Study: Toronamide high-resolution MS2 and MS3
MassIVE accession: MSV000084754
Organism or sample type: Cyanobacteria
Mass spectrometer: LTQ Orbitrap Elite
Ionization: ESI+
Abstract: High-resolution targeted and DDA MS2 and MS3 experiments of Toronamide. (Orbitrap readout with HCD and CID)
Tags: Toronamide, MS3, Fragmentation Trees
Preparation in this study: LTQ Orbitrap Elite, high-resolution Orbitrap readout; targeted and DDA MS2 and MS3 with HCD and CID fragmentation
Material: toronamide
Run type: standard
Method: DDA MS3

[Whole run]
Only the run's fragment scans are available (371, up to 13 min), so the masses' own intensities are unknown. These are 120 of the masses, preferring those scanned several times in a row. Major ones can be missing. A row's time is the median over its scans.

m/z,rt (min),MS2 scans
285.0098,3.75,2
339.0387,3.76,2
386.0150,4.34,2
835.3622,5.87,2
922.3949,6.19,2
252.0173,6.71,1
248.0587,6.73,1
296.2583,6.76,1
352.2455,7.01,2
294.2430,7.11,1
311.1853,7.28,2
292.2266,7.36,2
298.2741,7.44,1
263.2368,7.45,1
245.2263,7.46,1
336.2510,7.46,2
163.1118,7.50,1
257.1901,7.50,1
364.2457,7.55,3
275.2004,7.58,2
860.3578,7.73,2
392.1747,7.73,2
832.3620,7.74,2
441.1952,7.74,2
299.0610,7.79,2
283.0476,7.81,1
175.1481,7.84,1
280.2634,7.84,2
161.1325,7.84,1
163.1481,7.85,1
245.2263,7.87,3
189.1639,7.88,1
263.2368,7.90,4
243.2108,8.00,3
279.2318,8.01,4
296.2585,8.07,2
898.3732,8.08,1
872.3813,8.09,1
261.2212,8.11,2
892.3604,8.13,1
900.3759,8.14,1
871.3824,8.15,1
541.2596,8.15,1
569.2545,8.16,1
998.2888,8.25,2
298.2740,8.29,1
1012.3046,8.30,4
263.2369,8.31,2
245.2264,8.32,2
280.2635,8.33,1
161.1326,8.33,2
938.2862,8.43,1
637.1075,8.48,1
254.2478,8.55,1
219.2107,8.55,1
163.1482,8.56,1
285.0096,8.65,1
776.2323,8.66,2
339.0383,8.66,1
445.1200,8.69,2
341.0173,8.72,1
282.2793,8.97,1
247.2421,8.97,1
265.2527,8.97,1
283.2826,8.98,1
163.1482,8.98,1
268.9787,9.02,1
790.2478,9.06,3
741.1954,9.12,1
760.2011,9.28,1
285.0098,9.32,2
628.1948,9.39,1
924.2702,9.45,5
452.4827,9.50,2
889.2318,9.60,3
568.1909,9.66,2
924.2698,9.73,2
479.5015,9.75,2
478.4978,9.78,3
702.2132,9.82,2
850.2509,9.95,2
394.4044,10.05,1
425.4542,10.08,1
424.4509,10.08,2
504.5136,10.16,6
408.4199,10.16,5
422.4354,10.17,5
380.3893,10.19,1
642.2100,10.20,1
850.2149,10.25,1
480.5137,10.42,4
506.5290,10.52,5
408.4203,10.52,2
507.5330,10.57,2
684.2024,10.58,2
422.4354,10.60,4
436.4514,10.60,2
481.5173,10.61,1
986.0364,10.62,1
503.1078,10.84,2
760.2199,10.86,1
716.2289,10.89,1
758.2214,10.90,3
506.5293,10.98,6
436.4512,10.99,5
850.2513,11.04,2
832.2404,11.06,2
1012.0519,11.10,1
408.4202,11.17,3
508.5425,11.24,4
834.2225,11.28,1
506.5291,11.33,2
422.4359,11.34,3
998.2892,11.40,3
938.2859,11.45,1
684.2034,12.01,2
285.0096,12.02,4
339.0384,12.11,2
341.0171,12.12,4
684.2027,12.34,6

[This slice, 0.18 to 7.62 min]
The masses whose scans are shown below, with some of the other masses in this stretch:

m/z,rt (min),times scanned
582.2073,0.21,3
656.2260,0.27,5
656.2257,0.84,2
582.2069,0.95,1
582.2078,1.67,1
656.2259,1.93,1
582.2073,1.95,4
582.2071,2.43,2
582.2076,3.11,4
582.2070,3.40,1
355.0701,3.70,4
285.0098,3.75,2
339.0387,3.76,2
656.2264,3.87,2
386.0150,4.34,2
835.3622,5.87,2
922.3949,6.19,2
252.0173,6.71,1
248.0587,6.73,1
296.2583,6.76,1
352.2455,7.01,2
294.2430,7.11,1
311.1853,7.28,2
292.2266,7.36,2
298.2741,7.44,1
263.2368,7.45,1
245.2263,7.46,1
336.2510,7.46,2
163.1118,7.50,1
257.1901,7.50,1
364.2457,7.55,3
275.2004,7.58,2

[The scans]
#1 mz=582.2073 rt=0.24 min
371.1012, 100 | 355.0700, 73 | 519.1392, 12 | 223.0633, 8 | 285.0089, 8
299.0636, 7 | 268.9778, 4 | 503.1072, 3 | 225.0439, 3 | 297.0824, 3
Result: Likely siloxane background ion. Estimated probability 0.95.

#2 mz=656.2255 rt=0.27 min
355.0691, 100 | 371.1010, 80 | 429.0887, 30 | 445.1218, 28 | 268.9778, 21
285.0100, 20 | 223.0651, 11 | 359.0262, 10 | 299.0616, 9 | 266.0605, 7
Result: Likely siloxane background ion. Estimated probability 0.95.

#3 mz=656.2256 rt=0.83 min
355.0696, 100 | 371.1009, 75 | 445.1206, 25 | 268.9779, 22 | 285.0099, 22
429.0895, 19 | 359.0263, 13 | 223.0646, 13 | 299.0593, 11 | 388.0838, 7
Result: Likely siloxane background ion. Estimated probability 0.95.

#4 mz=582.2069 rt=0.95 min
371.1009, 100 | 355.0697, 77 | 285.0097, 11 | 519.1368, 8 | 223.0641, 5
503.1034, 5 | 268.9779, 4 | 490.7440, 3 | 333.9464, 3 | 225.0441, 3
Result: Likely siloxane background ion. Estimated probability 0.95.

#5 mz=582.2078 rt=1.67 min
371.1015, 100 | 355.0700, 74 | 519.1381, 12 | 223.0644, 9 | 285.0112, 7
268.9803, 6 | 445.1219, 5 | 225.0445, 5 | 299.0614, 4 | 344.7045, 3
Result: Likely siloxane background ion. Estimated probability 0.95.

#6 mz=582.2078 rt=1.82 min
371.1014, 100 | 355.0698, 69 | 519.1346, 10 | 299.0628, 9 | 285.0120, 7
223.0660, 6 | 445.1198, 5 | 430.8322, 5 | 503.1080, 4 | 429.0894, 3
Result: Likely siloxane background ion. Estimated probability 0.95.

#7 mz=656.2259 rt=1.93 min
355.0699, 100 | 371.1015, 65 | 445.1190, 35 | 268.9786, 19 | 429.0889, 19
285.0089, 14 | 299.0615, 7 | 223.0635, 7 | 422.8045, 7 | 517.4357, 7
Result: Likely siloxane background ion. Estimated probability 0.95.

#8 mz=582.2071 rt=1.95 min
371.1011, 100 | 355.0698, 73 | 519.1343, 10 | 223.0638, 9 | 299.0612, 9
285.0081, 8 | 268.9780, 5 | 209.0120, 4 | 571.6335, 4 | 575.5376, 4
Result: Likely siloxane background ion. Estimated probability 0.95.

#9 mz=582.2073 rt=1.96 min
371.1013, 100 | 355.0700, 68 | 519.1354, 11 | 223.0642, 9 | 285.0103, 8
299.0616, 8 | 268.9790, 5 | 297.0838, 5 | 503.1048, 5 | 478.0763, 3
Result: Likely siloxane background ion. Estimated probability 0.95.

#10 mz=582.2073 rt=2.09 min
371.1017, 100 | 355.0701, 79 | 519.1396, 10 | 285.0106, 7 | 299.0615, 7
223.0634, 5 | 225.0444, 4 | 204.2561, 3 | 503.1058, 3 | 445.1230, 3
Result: Likely siloxane background ion. Estimated probability 0.95.

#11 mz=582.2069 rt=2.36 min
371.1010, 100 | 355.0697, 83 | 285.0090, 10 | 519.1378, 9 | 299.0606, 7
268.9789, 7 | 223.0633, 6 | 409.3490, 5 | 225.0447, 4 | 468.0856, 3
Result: Likely siloxane background ion. Estimated probability 0.95.

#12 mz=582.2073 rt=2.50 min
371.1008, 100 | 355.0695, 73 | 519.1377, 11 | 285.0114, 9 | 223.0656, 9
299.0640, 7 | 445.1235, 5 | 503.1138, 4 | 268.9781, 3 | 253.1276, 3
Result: Likely siloxane background ion. Estimated probability 0.95.

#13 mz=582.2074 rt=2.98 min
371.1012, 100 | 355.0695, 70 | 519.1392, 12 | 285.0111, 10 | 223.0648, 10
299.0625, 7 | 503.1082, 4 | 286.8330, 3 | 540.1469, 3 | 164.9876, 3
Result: Likely siloxane background ion. Estimated probability 0.95.

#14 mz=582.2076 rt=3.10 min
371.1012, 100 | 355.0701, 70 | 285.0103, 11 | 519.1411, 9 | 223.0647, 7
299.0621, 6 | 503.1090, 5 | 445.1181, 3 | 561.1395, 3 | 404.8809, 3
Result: Likely siloxane background ion. Estimated probability 0.95.

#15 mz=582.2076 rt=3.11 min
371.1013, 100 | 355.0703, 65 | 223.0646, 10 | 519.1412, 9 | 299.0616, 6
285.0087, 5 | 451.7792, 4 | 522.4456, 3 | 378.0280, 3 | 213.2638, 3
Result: Likely siloxane background ion. Estimated probability 0.95.

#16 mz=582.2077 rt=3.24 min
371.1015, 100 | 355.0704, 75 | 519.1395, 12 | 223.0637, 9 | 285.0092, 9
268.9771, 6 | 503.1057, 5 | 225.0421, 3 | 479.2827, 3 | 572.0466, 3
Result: Likely siloxane background ion. Estimated probability 0.95.

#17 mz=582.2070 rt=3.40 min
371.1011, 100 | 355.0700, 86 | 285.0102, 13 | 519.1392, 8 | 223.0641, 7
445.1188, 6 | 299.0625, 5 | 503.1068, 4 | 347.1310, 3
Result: Likely siloxane background ion. Estimated probability 0.95.

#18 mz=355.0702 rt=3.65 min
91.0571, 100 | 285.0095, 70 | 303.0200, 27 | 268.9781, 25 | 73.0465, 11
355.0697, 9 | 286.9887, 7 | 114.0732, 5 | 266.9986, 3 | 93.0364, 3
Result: Likely siloxane background ion. Estimated probability 0.95.

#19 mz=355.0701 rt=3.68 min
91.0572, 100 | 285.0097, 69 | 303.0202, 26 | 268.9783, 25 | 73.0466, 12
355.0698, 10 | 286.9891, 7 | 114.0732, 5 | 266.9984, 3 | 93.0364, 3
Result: Likely siloxane background ion. Estimated probability 0.95.

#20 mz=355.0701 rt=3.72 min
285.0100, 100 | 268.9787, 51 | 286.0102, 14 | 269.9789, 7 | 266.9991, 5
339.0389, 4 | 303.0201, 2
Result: Likely siloxane background ion. Estimated probability 0.95.

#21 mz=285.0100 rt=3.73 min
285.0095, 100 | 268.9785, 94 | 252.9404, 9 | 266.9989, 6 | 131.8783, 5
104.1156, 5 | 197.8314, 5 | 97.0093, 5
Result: Likely inorganic or metal-containing ion. Estimated probability 0.65.

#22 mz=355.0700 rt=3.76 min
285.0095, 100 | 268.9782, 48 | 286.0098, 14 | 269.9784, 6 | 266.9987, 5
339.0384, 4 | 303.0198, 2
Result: Likely siloxane background ion. Estimated probability 0.95.

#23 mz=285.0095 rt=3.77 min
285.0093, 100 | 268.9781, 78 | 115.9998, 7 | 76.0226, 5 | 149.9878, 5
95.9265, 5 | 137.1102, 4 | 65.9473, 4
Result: Ranked ion formulas (unconfirmed): C11H10ClN2O3S+, score 0.08.

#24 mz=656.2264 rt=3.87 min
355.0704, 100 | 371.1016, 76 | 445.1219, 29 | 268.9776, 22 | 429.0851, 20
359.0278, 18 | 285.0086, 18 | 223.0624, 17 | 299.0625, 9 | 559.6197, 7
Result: Likely siloxane background ion. Estimated probability 0.95.

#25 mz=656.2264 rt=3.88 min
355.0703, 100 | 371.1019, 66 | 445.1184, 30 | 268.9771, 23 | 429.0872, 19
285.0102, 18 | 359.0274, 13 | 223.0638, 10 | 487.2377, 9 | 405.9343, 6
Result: Likely siloxane background ion. Estimated probability 0.95.

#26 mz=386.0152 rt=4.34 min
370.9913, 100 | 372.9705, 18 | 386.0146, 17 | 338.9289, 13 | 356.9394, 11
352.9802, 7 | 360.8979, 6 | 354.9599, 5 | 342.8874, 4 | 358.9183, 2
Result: Likely inorganic or metal-containing ion. Estimated probability 0.80.

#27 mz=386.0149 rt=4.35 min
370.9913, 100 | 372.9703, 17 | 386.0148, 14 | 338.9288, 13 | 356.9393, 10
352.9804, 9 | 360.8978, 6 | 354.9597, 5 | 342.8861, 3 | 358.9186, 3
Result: Likely inorganic or metal-containing ion. Estimated probability 0.80.

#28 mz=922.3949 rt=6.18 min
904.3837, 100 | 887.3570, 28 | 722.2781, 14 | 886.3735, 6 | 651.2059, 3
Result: Neutral losses: H2O to 904.3837, H2O + NH3 to 887.3570.

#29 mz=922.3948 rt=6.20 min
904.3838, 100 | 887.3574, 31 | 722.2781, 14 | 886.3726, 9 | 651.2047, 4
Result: Neutral losses: H2O to 904.3838, H2O + NH3 to 887.3574.

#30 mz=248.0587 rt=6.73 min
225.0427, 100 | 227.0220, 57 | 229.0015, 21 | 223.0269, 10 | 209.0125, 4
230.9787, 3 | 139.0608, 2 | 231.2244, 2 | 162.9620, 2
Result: Likely siloxane background ion. Estimated probability 0.95.

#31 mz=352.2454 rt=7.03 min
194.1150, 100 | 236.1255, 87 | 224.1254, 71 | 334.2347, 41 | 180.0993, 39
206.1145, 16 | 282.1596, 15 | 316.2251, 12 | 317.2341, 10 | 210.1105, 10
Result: Ion C18H35NNaO4+, likely [M+Na]+ of C18H35NO4; structure open. Estimated probability 0.85.
Annotated peaks: 334.2347 C18H33NNaO3+ | 236.1255 C11H19NNaO3+ | 224.1254 C10H19NNaO3+ | 210.1105 C9H17NNaO3+ | 206.1145 C10H17NNaO2+ | 194.1150 C9H17NNaO2+ | 180.0993 C8H15NNaO2+

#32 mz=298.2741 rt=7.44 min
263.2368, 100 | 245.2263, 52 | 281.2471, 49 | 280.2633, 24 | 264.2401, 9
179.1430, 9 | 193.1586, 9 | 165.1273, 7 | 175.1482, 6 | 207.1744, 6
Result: The ion is C18H36NO2+. Estimated probability 1.00.
Annotated peaks: 281.2471 C18H33O2+ | 280.2633 C18H34NO+ | 263.2368 C18H31O+ | 245.2263 C18H29+
Structure candidates for C18H35NO2 [M+H]+, most likely first: CCCCCCCCCC(=O)CCCCCCCC(N)=O (in silico): 13% | 10-oxooctadecanamide, CCCCCCCCC(=O)CCCCCCCCC(N)=O: 3% | none of these: 84%

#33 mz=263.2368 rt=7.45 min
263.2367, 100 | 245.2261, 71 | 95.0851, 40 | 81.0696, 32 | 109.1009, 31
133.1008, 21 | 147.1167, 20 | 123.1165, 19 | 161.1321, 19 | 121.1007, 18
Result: The ion is C18H31O+. Estimated probability 1.00.
Annotated peaks: 263.2367 C18H31O+ precursor | 245.2261 C18H29+ | 161.1321 C12H17+ | 147.1167 C11H15+ | 133.1008 C10H13+ | 123.1165 C9H15+ | 121.1007 C9H13+ | 109.1009 C8H13+ | 95.0851 C7H11+ | 81.0696 C6H9+

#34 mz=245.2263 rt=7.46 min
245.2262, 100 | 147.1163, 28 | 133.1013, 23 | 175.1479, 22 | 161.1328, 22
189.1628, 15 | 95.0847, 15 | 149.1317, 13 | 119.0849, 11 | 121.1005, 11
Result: The ion is C18H29+. Estimated probability 1.00.
Annotated peaks: 245.2262 C18H29+ precursor | 189.1628 C14H21+ | 175.1479 C13H19+ | 161.1328 C12H17+ | 149.1317 C11H17+ | 147.1163 C11H15+ | 133.1013 C10H13+ | 121.1005 C9H13+ | 119.0849 C9H11+ | 95.0847 C7H11+
Structure candidates for C18H30O [M+H-H2O]+, most likely first: octadeca-7,9,12,15-tetraen-6-ol, CCC=CCC=CCC=CC=CC(O)CCCCC: 44% | octadeca-3,6,10,12-tetraen-9-ol, CCC=CCC=CCC(O)C=CC=CCCCCC: 6% | octadeca-4,6,9,12-tetraen-3-ol, CCCCCC=CCC=CCC=CC=CC(O)CC: 4% | none of these: 46%

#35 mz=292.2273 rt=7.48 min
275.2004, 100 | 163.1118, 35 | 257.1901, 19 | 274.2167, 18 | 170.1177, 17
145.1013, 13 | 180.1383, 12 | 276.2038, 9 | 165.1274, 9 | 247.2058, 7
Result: The ion is C18H30NO2+. Estimated probability 1.00.
Annotated peaks: 275.2004 C18H27O2+ | 274.2167 C18H28NO+ | 257.1901 C18H25O+ | 247.2058 C17H27O+ | 180.1383 C11H18NO+ | 170.1177 C9H16NO2+ | 165.1274 C11H17O+ | 163.1118 C11H15O+ | 145.1013 C11H13+

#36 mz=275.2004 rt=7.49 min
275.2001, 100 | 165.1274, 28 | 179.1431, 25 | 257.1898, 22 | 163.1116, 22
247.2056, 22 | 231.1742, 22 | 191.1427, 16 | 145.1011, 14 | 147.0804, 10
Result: The ion is C18H27O2+. Estimated probability 0.99.
Annotated peaks: 275.2001 C18H27O2+ precursor | 257.1898 C18H25O+ | 247.2056 C17H27O+ | 231.1742 C16H23O+ | 191.1427 C13H19O+ | 179.1431 C12H19O+ | 165.1274 C11H17O+ | 163.1116 C11H15O+ | 147.0804 C10H11O+ | 145.1011 C11H13+

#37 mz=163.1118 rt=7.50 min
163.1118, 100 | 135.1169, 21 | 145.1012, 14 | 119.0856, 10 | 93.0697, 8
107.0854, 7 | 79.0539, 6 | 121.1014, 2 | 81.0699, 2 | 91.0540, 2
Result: The ion is C11H15O+. Estimated probability 1.00.
Annotated peaks: 163.1118 C11H15O+ precursor | 145.1012 C11H13+ | 135.1169 C10H15+ | 121.1014 C9H13+ | 119.0856 C9H11+ | 107.0854 C8H11+ | 93.0697 C7H9+ | 91.0540 C7H7+ | 81.0699 C6H9+ | 79.0539 C6H7+

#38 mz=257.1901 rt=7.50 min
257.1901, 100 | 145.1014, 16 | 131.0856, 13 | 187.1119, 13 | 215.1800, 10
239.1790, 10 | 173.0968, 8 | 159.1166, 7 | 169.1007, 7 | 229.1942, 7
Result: The ion is C18H25O+. Estimated probability 1.00.
Annotated peaks: 257.1901 C18H25O+ precursor | 239.1790 C18H23+ | 229.1942 C17H25+ | 215.1800 C16H23+ | 187.1119 C13H15O+ | 173.0968 C12H13O+ | 169.1007 C13H13+ | 159.1166 C12H15+ | 145.1014 C11H13+ | 131.0856 C10H11+

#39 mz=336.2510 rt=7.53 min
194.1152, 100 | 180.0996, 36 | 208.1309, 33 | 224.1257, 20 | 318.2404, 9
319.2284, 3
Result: The ion is C18H35NNaO3+. This ion alone may not settle the call. Estimated probability 0.97.
Annotated peaks: 318.2404 C18H33NNaO2+ | 224.1257 C10H19NNaO3+ | 208.1309 C10H19NNaO2+ | 194.1152 C9H17NNaO2+ | 180.0996 C8H15NNaO2+

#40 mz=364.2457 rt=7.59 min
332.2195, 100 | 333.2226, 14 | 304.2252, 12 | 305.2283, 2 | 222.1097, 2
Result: Ion formula probably C19H35NNaO4+. Estimated probability 0.81.
Annotated peaks: 332.2195 C18H31NNaO3+ | 304.2252 C17H31NNaO2+

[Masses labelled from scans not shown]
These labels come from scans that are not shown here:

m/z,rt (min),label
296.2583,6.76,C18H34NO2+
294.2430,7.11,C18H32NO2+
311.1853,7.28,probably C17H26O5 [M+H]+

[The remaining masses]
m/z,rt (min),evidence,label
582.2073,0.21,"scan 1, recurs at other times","probably a siloxane background ion (perhaps background, or a peak's tail)"
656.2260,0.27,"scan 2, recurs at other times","probably a siloxane background ion (perhaps background, or a peak's tail)"
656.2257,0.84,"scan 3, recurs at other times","probably a siloxane background ion (perhaps background, or a peak's tail)"
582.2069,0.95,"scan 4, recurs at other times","probably a siloxane background ion (perhaps background, or a peak's tail)"
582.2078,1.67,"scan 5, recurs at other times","probably a siloxane background ion (perhaps background, or a peak's tail)"
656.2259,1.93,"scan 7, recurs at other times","probably a siloxane background ion (perhaps background, or a peak's tail)"
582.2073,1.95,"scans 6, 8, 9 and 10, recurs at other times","probably a siloxane background ion (perhaps background, or a peak's tail)"
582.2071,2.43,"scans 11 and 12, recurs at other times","probably a siloxane background ion (perhaps background, or a peak's tail)"
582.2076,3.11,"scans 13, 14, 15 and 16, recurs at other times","probably a siloxane background ion (perhaps background, or a peak's tail)"
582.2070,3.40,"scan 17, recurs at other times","probably a siloxane background ion (perhaps background, or a peak's tail)"
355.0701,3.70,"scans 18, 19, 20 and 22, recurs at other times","probably a siloxane background ion (perhaps background, or a peak's tail)"
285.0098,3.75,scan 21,probably an inorganic or metal-containing ion
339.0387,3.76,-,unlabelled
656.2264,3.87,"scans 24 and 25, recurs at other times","probably a siloxane background ion (perhaps background, or a peak's tail)"
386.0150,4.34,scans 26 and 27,probably an inorganic or metal-containing ion
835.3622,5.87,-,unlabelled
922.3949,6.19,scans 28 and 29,unlabelled
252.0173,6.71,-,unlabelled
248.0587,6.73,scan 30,probably a siloxane background ion
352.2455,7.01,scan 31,probably C18H35NO4 [M+Na]+
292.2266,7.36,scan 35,C18H30NO2+
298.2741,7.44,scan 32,C18H36NO2+
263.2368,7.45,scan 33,C18H31O+
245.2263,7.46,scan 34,C18H29+
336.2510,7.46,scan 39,probably C18H35NNaO3+
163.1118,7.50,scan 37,C11H15O+
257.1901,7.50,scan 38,C18H25O+
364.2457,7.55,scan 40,tentatively C19H35NNaO4+
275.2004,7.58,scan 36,C18H27O2+